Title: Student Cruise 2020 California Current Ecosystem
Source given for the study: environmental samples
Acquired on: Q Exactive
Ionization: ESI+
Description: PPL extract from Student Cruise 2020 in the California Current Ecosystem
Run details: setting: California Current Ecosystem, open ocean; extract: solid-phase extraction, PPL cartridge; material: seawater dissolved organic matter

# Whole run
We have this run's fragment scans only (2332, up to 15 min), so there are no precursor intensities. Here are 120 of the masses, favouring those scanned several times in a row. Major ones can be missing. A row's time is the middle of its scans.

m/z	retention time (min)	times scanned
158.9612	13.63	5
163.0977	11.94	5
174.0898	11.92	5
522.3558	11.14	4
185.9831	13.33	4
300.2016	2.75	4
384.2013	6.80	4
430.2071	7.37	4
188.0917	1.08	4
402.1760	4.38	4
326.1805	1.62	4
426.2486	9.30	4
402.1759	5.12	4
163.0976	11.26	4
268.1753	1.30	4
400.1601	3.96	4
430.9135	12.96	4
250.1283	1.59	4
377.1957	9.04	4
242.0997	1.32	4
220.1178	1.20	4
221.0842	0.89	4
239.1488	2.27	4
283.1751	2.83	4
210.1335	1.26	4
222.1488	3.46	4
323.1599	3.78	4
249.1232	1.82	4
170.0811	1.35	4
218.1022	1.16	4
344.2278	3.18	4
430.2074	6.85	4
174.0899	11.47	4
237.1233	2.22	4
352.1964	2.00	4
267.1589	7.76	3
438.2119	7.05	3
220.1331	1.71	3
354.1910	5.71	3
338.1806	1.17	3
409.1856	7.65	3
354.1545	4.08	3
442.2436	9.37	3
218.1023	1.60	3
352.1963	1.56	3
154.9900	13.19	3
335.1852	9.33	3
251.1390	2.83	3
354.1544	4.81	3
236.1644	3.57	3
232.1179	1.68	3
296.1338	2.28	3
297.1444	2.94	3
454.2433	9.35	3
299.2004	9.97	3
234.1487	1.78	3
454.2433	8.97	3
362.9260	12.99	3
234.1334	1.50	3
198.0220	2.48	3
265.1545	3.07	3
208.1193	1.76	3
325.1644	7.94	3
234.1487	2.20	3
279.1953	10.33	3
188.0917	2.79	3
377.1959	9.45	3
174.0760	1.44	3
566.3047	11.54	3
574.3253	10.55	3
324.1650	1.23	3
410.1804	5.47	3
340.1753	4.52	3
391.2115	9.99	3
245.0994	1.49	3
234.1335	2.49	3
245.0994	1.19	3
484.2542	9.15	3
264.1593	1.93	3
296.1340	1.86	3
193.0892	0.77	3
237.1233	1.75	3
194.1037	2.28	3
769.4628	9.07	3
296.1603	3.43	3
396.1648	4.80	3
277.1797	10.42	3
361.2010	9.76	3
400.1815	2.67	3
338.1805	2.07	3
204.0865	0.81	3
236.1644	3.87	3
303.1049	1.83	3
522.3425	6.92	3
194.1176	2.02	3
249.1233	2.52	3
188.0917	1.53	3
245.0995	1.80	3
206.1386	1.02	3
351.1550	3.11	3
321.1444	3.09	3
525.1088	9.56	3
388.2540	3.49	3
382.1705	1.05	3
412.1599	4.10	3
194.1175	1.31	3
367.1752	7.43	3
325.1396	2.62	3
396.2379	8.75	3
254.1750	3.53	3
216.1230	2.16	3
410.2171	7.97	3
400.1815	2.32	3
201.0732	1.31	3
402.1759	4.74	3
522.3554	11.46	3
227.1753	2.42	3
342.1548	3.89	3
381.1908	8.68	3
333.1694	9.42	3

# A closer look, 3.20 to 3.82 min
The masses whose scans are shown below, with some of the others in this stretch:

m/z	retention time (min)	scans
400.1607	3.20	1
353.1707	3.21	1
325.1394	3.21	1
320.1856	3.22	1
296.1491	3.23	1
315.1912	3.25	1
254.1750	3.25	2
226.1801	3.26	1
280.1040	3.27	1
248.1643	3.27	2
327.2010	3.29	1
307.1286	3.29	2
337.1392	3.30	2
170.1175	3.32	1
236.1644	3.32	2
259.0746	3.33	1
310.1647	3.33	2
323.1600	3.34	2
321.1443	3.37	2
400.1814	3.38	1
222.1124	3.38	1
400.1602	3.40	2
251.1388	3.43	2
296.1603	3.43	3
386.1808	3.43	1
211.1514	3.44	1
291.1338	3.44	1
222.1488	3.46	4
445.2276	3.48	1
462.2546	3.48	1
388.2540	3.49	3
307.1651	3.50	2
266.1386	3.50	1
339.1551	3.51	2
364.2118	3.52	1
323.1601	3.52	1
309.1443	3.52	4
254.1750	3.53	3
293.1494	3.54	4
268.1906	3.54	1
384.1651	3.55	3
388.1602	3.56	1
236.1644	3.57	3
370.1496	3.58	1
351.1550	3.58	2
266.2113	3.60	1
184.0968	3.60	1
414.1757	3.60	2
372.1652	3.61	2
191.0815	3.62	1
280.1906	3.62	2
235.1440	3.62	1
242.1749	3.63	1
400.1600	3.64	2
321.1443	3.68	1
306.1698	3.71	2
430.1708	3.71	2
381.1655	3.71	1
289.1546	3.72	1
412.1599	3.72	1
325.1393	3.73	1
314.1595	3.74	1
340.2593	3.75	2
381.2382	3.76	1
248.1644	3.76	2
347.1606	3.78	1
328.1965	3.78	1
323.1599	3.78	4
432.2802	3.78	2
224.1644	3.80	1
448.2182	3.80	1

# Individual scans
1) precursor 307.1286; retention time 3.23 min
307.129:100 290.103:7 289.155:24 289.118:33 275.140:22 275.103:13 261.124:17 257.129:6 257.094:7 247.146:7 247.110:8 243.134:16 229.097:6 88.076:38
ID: Composition C15H19N2O5+; not identified further.
Assigned peaks:
  307.129 = precursor
  290.103 = C15H16NO5+
  289.118 = C15H17N2O4+
  275.103 = C14H15N2O4+
  261.124 = C14H17N2O3+
  229.097 = C13H13N2O2+
  88.076 = C4H10NO+

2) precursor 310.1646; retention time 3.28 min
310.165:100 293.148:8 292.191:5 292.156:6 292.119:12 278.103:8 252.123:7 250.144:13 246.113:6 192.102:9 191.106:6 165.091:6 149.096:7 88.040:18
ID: Composition C16H24NO5+; not identified further.
Assigned peaks:
  310.165 = precursor
  292.156 = C16H22NO4+
  252.123 = C13H18NO4+
  250.144 = C14H20NO3+
  246.113 = C14H16NO3+
  192.102 = C11H14NO2+
  165.091 = C10H13O2+
  149.096 = C10H13O+
  88.040 = C3H6NO2+

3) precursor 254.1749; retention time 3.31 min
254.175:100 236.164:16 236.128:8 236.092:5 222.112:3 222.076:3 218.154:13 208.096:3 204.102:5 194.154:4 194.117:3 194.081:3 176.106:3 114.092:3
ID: Composition C14H24NO3+; not identified further.
Assigned peaks:
  254.175 = precursor
  236.164 = C14H22NO2+
  218.154 = C14H20NO+
  194.154 = C12H20NO+
  114.092 = C6H12NO+

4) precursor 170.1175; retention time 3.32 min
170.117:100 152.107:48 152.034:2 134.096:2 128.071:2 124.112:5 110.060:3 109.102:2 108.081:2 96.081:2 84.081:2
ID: Likely formula C9H15NO2 ([M+H]+, ion C9H16NO2+).
Assigned peaks:
  170.117 = precursor
  152.107 = C9H14NO+
  134.096 = C9H12N+
  124.112 = C8H14N+
  110.060 = C6H8NO+
  109.102 = C8H13+
  96.081 = C6H10N+

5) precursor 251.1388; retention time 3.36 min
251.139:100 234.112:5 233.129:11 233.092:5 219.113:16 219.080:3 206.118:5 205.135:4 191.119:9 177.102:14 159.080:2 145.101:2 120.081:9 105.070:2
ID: Likely formula C13H18N2O3 ([M+H]+, ion C13H19N2O3+).
Assigned peaks:
  251.139 = precursor
  234.112 = C13H16NO3+
  233.129 = C13H17N2O2+
  219.113 = C12H15N2O2+
  206.118 = C12H16NO2+
  205.135 = C12H17N2O+
  191.119 = C11H15N2O+
  177.102 = C10H13N2O+
  145.101 = C11H13+
  120.081 = C8H10N+
  105.070 = C8H9+

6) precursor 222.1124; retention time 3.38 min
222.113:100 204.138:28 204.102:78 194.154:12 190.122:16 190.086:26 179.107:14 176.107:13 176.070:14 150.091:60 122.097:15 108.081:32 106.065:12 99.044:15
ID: Composition C12H16NO3+; not identified further.
Assigned peaks:
  222.113 = precursor
  204.102 = C12H14NO2+
  190.086 = C11H12NO2+
  179.107 = C11H15O2+
  176.107 = C11H14NO+
  176.070 = C10H10NO2+
  150.091 = C9H12NO+
  122.097 = C8H12N+
  108.081 = C7H10N+
  106.065 = C7H8N+
  99.044 = C5H7O2+

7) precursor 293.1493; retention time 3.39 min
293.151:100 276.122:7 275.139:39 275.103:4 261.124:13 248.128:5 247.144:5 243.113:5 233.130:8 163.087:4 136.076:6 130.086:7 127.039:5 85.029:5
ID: Composition C15H21N2O4+; not identified further.
Assigned peaks:
  293.151 = precursor
  275.139 = C15H19N2O3+
  261.124 = C14H17N2O3+
  247.144 = C14H19N2O2+
  243.113 = C14H15N2O2+
  233.130 = C13H17N2O2+
  163.087 = C9H11N2O+
  136.076 = C8H10NO+
  130.086 = C6H12NO2+
  127.039 = C6H7O3+
  85.029 = C4H5O2+

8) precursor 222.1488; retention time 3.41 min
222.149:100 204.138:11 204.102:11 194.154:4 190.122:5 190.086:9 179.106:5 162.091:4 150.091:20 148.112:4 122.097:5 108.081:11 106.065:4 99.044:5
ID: Composition C13H20NO2+; not identified further.
Assigned peaks:
  222.149 = precursor
  204.138 = C13H18NO+
  194.154 = C12H20NO+
  190.122 = C12H16NO+
  179.106 = C11H15O2+
  150.091 = C9H12NO+
  148.112 = C10H14N+
  122.097 = C8H12N+
  108.081 = C7H10N+
  106.065 = C7H8N+
  99.044 = C5H7O2+

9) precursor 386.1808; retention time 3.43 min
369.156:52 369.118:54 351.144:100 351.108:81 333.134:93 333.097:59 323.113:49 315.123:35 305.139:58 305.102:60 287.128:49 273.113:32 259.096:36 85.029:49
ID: Likely formula C18H24O8 ([M+NH4]+, ion C18H28NO8+).
Assigned peaks:
  369.156 = C18H25O8+
  351.144 = C18H23O7+
  333.134 = C18H21O6+
  323.113 = C16H19O7+
  315.123 = C18H19O5+
  305.139 = C17H21O5+
  305.102 = C16H17O6+
  287.128 = C17H19O4+
  273.113 = C16H17O4+
  85.029 = C4H5O2+

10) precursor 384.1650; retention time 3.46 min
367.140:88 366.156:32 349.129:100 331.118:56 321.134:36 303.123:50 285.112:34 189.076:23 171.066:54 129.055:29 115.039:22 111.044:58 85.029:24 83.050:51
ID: Composition C18H26NO8+; not identified further.
Assigned peaks:
  367.140 = C18H23O8+
  366.156 = C18H24NO7+
  349.129 = C18H21O7+
  331.118 = C18H19O6+
  321.134 = C17H21O6+
  303.123 = C17H19O5+
  285.112 = C17H17O4+
  189.076 = C8H13O5+
  171.066 = C8H11O4+
  129.055 = C6H9O3+
  115.039 = C5H7O3+
  111.044 = C6H7O2+
  85.029 = C4H5O2+
  83.050 = C5H7O+

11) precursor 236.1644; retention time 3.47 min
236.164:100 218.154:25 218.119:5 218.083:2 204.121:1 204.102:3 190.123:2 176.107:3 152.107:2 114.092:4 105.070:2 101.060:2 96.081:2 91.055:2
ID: Composition C14H22NO2+; not identified further.
Assigned peaks:
  236.164 = precursor
  218.154 = C14H20NO+
  190.123 = C12H16NO+
  176.107 = C11H14NO+
  152.107 = C9H14NO+
  114.092 = C6H12NO+
  105.070 = C8H9+
  101.060 = C5H9O2+
  96.081 = C6H10N+
  91.055 = C7H7+

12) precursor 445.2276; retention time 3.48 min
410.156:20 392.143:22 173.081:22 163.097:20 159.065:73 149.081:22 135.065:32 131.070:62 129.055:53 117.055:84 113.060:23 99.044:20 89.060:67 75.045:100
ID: Low-mass fragments fit 131.070 C6H11O3+, 129.055 C6H9O3+, 117.055 C5H9O3+, 113.060 C6H9O2+, 99.044 C5H7O2+, 89.060 C4H9O2+, 75.045 C3H7O2+.

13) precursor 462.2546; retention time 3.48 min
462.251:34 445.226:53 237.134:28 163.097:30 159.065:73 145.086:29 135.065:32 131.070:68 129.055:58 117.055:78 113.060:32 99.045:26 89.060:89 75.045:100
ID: Likely formula C18H36O12 ([M+NH4]+, ion C18H40NO12+).
Assigned peaks:
  462.251 = precursor
  237.134 = C10H21O6+
  163.097 = C7H15O4+
  159.065 = C7H11O4+
  145.086 = C7H13O3+
  135.065 = C5H11O4+
  131.070 = C6H11O3+
  129.055 = C6H9O3+
  117.055 = C5H9O3+
  113.060 = C6H9O2+
  99.045 = C5H7O2+
  89.060 = C4H9O2+
  75.045 = C3H7O2+

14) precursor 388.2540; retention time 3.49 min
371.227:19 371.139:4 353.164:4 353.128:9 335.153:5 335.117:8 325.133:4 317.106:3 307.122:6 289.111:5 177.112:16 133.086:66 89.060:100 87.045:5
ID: [M+NH4]+ of C16H34O9, probably Octaethylene glycol, OCCOCCOCCOCCOCCOCCOCCOCCO.
Ranked candidates for C16H34O9 [M+NH4]+:
  Octaethylene glycol, OCCOCCOCCOCCOCCOCCOCCOCCO: 0.88
  something else: 0.12
Assigned peaks:
  371.227 = C16H35O9+
  177.112 = C8H17O4+ (piece *CCOCCOCCOCCO)
  133.086 = C6H13O3+ (piece *CCOCCOCCO)
  89.060 = C4H9O2+ (piece *CCOCCO)
  87.045 = C4H7O2+

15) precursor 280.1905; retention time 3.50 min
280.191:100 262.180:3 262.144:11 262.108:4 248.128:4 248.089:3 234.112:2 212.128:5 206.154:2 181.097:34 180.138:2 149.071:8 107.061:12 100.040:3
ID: Tentative composition C16H26NO3+. This scan alone may not settle the call.

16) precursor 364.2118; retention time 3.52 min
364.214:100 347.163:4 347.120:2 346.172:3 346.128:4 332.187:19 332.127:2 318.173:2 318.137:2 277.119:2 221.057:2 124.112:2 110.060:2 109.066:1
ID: Likely formula C20H29NO5 ([M+H]+, ion C20H30NO5+).
Assigned peaks:
  364.214 = precursor
  332.187 = C19H26NO4+
  124.112 = C8H14N+
  110.060 = C6H8NO+
  109.066 = C7H9O+

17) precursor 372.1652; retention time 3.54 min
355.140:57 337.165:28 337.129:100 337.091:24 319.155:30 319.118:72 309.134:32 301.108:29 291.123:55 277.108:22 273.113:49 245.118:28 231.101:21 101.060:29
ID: Likely formula C17H22O8 ([M+NH4]+, ion C17H26NO8+).
Assigned peaks:
  355.140 = C17H23O8+
  337.129 = C17H21O7+
  319.118 = C17H19O6+
  309.134 = C16H21O6+
  301.108 = C17H17O5+
  291.123 = C16H19O5+
  277.108 = C15H17O5+
  273.113 = C16H17O4+
  245.118 = C15H17O3+
  101.060 = C5H9O2+

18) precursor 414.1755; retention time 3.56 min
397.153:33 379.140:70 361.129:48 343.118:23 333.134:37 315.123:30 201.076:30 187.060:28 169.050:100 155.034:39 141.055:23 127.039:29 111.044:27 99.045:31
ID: Composition C19H28NO9+; not identified further.
Assigned peaks:
  379.140 = C19H23O8+
  361.129 = C19H21O7+
  343.118 = C19H19O6+
  333.134 = C18H21O6+
  315.123 = C18H19O5+
  201.076 = C9H13O5+
  187.060 = C8H11O5+
  169.050 = C8H9O4+
  155.034 = C7H7O4+
  141.055 = C7H9O3+
  127.039 = C6H7O3+
  111.044 = C6H7O2+
  99.045 = C5H7O2+

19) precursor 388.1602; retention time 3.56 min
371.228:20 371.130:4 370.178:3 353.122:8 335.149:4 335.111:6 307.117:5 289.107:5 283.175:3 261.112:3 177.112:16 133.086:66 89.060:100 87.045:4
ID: Likely formula C17H22O9 ([M+NH4]+, ion C17H26NO9+).
Assigned peaks:
  177.112 = C8H17O4+
  133.086 = C6H13O3+
  89.060 = C4H9O2+
  87.045 = C4H7O2+

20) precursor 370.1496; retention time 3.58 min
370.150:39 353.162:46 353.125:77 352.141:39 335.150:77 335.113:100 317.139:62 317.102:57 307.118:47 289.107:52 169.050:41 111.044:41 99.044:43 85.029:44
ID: Composition C17H24NO8+; not identified further.
Assigned peaks:
  370.150 = precursor
  353.125 = C17H21O8+
  352.141 = C17H22NO7+
  335.113 = C17H19O7+
  317.102 = C17H17O6+
  307.118 = C16H19O6+
  289.107 = C16H17O5+
  169.050 = C8H9O4+
  111.044 = C6H7O2+
  99.044 = C5H7O2+
  85.029 = C4H5O2+

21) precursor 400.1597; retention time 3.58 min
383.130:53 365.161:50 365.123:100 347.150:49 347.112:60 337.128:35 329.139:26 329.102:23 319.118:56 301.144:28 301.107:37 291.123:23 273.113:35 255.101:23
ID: Likely formula C18H22O9 ([M+NH4]+, ion C18H26NO9+).
Assigned peaks:
  365.123 = C18H21O8+
  347.112 = C18H19O7+
  337.128 = C17H21O7+
  329.102 = C18H17O6+
  319.118 = C17H19O6+
  301.107 = C17H17O5+
  291.123 = C16H19O5+
  273.113 = C16H17O4+

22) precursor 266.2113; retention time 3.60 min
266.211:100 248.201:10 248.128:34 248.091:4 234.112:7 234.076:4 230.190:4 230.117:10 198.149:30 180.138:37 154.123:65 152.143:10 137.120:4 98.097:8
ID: Composition C16H28NO2+; not identified further.
Assigned peaks:
  266.211 = precursor
  230.190 = C16H24N+
  198.149 = C11H20NO2+
  180.138 = C11H18NO+
  154.123 = C9H16NO+
  152.143 = C10H18N+
  98.097 = C6H12N+

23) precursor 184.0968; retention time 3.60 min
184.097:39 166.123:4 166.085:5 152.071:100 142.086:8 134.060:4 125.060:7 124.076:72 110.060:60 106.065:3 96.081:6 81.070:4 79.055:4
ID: Likely formula C9H13NO3 ([M+H]+, ion C9H14NO3+).
Assigned peaks:
  184.097 = precursor
  152.071 = C8H10NO2+
  142.086 = C7H12NO2+
  125.060 = C7H9O2+
  124.076 = C7H10NO+
  110.060 = C6H8NO+
  96.081 = C6H10N+

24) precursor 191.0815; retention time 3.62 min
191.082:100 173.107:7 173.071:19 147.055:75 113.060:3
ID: Composition C10H11N2O2+; not identified further.
Assigned peaks:
  191.082 = precursor
  173.071 = C10H9N2O+
  147.055 = C8H7N2O+

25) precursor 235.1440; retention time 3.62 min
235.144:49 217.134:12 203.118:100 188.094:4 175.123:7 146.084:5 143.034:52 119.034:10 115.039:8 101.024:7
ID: Tentative composition C13H19N2O2+.
Assigned peaks:
  235.144 = precursor
  217.134 = C13H17N2O+
  203.118 = C12H15N2O+
  175.123 = C11H15N2+

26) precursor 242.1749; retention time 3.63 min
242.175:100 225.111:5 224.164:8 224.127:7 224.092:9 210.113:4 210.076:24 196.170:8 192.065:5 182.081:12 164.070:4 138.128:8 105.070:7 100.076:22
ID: Tentative composition C13H24NO3+.

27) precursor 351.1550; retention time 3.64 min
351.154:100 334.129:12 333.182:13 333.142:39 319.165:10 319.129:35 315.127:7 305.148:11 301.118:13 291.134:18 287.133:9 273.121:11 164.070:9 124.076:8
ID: Tentative composition C17H23N2O6+. This scan alone may not settle the call.
Assigned peaks:
  351.154 = precursor
  334.129 = C17H20NO6+
  319.129 = C16H19N2O5+
  291.134 = C15H19N2O4+
  273.121 = C12H19NO6+•
  164.070 = C9H10NO2+
  124.076 = C7H10NO+

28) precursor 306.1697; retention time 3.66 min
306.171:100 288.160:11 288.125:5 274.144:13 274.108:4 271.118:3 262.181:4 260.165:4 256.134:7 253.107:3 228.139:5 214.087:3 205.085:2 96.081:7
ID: Likely formula C17H23NO4 ([M+H]+, ion C17H24NO4+).
Assigned peaks:
  306.171 = precursor
  288.160 = C17H22NO3+
  274.144 = C16H20NO3+
  262.181 = C16H24NO2+
  260.165 = C16H22NO2+
  256.134 = C16H18NO2+
  228.139 = C15H18NO+
  96.081 = C6H10N+

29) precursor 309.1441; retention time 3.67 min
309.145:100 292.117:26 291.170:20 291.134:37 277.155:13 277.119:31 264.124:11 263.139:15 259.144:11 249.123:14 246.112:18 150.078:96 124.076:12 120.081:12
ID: Composition C15H21N2O5+; not identified further. This scan alone may not settle the call.
Assigned peaks:
  309.145 = precursor
  277.119 = C14H17N2O4+
  264.124 = C14H18NO4+
  249.123 = C13H17N2O3+
  246.112 = C14H16NO3+
  150.078 = C5H12NO4+
  124.076 = C7H10NO+
  120.081 = C8H10N+

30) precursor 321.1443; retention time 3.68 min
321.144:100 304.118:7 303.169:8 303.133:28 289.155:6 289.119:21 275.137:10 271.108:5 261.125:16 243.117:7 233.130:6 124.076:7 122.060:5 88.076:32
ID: Composition C16H21N2O5+; not identified further.
Assigned peaks:
  321.144 = precursor
  304.118 = C16H18NO5+
  289.119 = C15H17N2O4+
  271.108 = C15H15N2O3+
  261.125 = C14H17N2O3+
  233.130 = C13H17N2O2+
  124.076 = C7H10NO+
  122.060 = C7H8NO+
  88.076 = C4H10NO+

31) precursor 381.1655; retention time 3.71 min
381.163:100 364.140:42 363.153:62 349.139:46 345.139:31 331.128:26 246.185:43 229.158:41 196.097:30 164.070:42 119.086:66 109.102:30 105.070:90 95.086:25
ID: Tentative composition C18H25N2O7+. This scan alone may not settle the call.
Assigned peaks:
  381.163 = precursor
  364.140 = C18H22NO7+
  349.139 = C17H21N2O6+
  246.185 = C16H24NO+
  229.158 = C16H21O+
  196.097 = C10H14NO3+
  164.070 = C9H10NO2+
  119.086 = C9H11+
  109.102 = C8H13+
  105.070 = C8H9+
  95.086 = C7H11+

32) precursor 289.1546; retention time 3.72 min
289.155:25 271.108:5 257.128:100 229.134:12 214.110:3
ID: Tentatively COC(=O)c1ccc(C)cc1C1=NC(C)(C(C)C)C(=O)N1 (C16H20N2O3, [M+H]+).
Ranked candidates for C16H20N2O3 [M+H]+:
  COC(=O)c1ccc(C)cc1C1=NC(C)(C(C)C)C(=O)N1: 0.62
  Imazamethabenz methyl (meta), COC(=O)c1cc(C)ccc1C1=NC(C)(C(C)C)C(=O)N1: 0.16
  Rollipyrrole, C=CC1=C(C)C(=O)NC1(C=C1NC(=O)C(CC)=C1C)OC: 0.06
  CCC1=C(C)C(=O)NC1=Cc1[nH]c(C)c(C(=O)OC)c1C: 0.04
  something else: 0.12
Assigned peaks:
  289.155 = precursor
  257.128 = C15H17N2O2+
  229.134 = C14H17N2O+

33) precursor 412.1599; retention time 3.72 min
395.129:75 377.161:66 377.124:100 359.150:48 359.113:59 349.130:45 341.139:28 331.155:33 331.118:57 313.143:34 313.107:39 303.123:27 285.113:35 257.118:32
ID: Likely formula C19H22O9 ([M+NH4]+, ion C19H26NO9+).
Assigned peaks:
  377.124 = C19H21O8+
  359.113 = C19H19O7+
  349.130 = C18H21O7+
  331.118 = C18H19O6+
  313.107 = C18H17O5+
  303.123 = C17H19O5+
  285.113 = C17H17O4+
  257.118 = C16H17O3+

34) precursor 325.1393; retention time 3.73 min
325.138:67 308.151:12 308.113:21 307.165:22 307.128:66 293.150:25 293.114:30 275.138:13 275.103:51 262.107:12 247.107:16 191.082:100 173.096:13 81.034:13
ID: Losses from the precursor: NH3 to 308.113, CH4O to 293.114. Low-mass fragments fit 81.034 C5H5O+.

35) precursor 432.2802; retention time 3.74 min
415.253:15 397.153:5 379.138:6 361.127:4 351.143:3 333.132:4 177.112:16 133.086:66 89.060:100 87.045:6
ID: [M+NH4]+ of C18H38O10, probably Nonaethylene glycol, OCCOCCOCCOCCOCCOCCOCCOCCOCCO. Class: Organooxygen compounds.
Ranked candidates for C18H38O10 [M+NH4]+:
  Nonaethylene glycol, OCCOCCOCCOCCOCCOCCOCCOCCOCCO: 0.86
  something else: 0.14
Assigned peaks:
  415.253 = C18H39O10+
  177.112 = C8H17O4+ (piece *CCOCCOCCOCCO)
  133.086 = C6H13O3+ (piece *CCOCCOCCO)
  89.060 = C4H9O2+ (piece *CCOCCO)
  87.045 = C4H7O2+

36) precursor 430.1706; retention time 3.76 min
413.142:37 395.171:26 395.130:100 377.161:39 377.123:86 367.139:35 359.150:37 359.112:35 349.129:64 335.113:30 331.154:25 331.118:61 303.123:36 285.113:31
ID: Likely formula C19H24O10 ([M+NH4]+, ion C19H28NO10+).
Assigned peaks:
  377.123 = C19H21O8+
  367.139 = C18H23O8+
  349.129 = C18H21O7+
  335.113 = C17H19O7+
  331.118 = C18H19O6+
  303.123 = C17H19O5+
  285.113 = C17H17O4+

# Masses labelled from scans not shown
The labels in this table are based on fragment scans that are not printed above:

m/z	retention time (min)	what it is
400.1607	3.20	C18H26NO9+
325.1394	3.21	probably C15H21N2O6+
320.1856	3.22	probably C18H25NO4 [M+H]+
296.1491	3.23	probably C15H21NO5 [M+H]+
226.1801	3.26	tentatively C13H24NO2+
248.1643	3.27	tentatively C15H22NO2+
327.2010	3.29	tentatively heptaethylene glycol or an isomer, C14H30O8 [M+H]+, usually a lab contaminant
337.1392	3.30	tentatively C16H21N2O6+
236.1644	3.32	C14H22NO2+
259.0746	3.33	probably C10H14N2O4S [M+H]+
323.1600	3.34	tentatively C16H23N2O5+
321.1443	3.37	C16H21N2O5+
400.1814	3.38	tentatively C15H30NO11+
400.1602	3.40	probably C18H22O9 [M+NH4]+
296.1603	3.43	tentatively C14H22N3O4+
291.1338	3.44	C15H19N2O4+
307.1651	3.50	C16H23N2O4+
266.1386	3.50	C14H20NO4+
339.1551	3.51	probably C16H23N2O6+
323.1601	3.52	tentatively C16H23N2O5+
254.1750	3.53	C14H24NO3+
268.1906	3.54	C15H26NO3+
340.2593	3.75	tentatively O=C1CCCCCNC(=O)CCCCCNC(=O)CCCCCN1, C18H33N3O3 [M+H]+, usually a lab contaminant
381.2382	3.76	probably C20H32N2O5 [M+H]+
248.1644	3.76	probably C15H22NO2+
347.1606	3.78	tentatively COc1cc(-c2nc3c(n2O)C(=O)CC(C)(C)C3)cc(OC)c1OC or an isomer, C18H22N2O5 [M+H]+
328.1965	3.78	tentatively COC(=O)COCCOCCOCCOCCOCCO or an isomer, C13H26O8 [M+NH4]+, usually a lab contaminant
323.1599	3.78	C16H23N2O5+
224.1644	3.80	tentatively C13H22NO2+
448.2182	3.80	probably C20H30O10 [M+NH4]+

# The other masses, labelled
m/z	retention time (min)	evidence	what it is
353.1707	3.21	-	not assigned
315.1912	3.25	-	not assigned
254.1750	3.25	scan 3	C14H24NO3+
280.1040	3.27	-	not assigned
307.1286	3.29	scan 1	C15H19N2O5+
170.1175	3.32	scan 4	probably C9H15NO2 [M+H]+
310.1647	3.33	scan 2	C16H24NO5+
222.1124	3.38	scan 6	C12H16NO3+
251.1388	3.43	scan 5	probably C13H18N2O3 [M+H]+
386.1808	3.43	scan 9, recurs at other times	probably C18H24O8 [M+NH4]+ (perhaps background, or a peak's tail)
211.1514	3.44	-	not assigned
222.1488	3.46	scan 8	C13H20NO2+
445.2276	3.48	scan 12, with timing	probably [M+H]+ of the molecule that gives 462.2546 (C18H36O12)
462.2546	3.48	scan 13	probably C18H36O12 [M+NH4]+
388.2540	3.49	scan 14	likely Octaethylene glycol, C16H34O9 [M+NH4]+, usually a lab contaminant
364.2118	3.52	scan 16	probably C20H29NO5 [M+H]+
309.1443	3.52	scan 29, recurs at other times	probably C15H21N2O5+ (perhaps background, or a peak's tail)
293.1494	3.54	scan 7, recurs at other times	C15H21N2O4+ (perhaps background, or a peak's tail)
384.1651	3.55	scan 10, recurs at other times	C18H26NO8+ (perhaps background, or a peak's tail)
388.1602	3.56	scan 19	probably C17H22O9 [M+NH4]+
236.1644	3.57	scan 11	C14H22NO2+
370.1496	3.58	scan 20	C17H24NO8+
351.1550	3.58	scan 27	tentatively C17H23N2O6+
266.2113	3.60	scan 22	C16H28NO2+
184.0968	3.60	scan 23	probably C9H13NO3 [M+H]+
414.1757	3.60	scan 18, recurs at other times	C19H28NO9+ (perhaps background, or a peak's tail)
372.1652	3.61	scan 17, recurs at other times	probably C17H22O8 [M+NH4]+ (perhaps background, or a peak's tail)
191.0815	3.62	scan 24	C10H11N2O2+
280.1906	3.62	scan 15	tentatively C16H26NO3+
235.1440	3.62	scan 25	tentatively C13H19N2O2+
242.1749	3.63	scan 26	tentatively C13H24NO3+
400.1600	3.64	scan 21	probably C18H22O9 [M+NH4]+
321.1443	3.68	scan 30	C16H21N2O5+
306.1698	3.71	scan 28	probably C17H23NO4 [M+H]+
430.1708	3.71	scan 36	probably C19H24O10 [M+NH4]+
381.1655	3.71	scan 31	tentatively C18H25N2O7+
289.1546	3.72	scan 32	tentatively COC(=O)c1ccc(C)cc1C1=NC(C)(C(C)C)C(=O)N1, C16H20N2O3 [M+H]+
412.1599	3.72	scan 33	probably C19H22O9 [M+NH4]+
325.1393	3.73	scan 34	not assigned
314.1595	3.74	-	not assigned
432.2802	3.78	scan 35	likely Nonaethylene glycol, C18H38O10 [M+NH4]+, usually a lab contaminant

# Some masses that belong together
- At 3.48 min, 2 masses probably come from one molecule, C18H36O12: 462.2546 [M+NH4]+ and 445.2276 [M+H]+.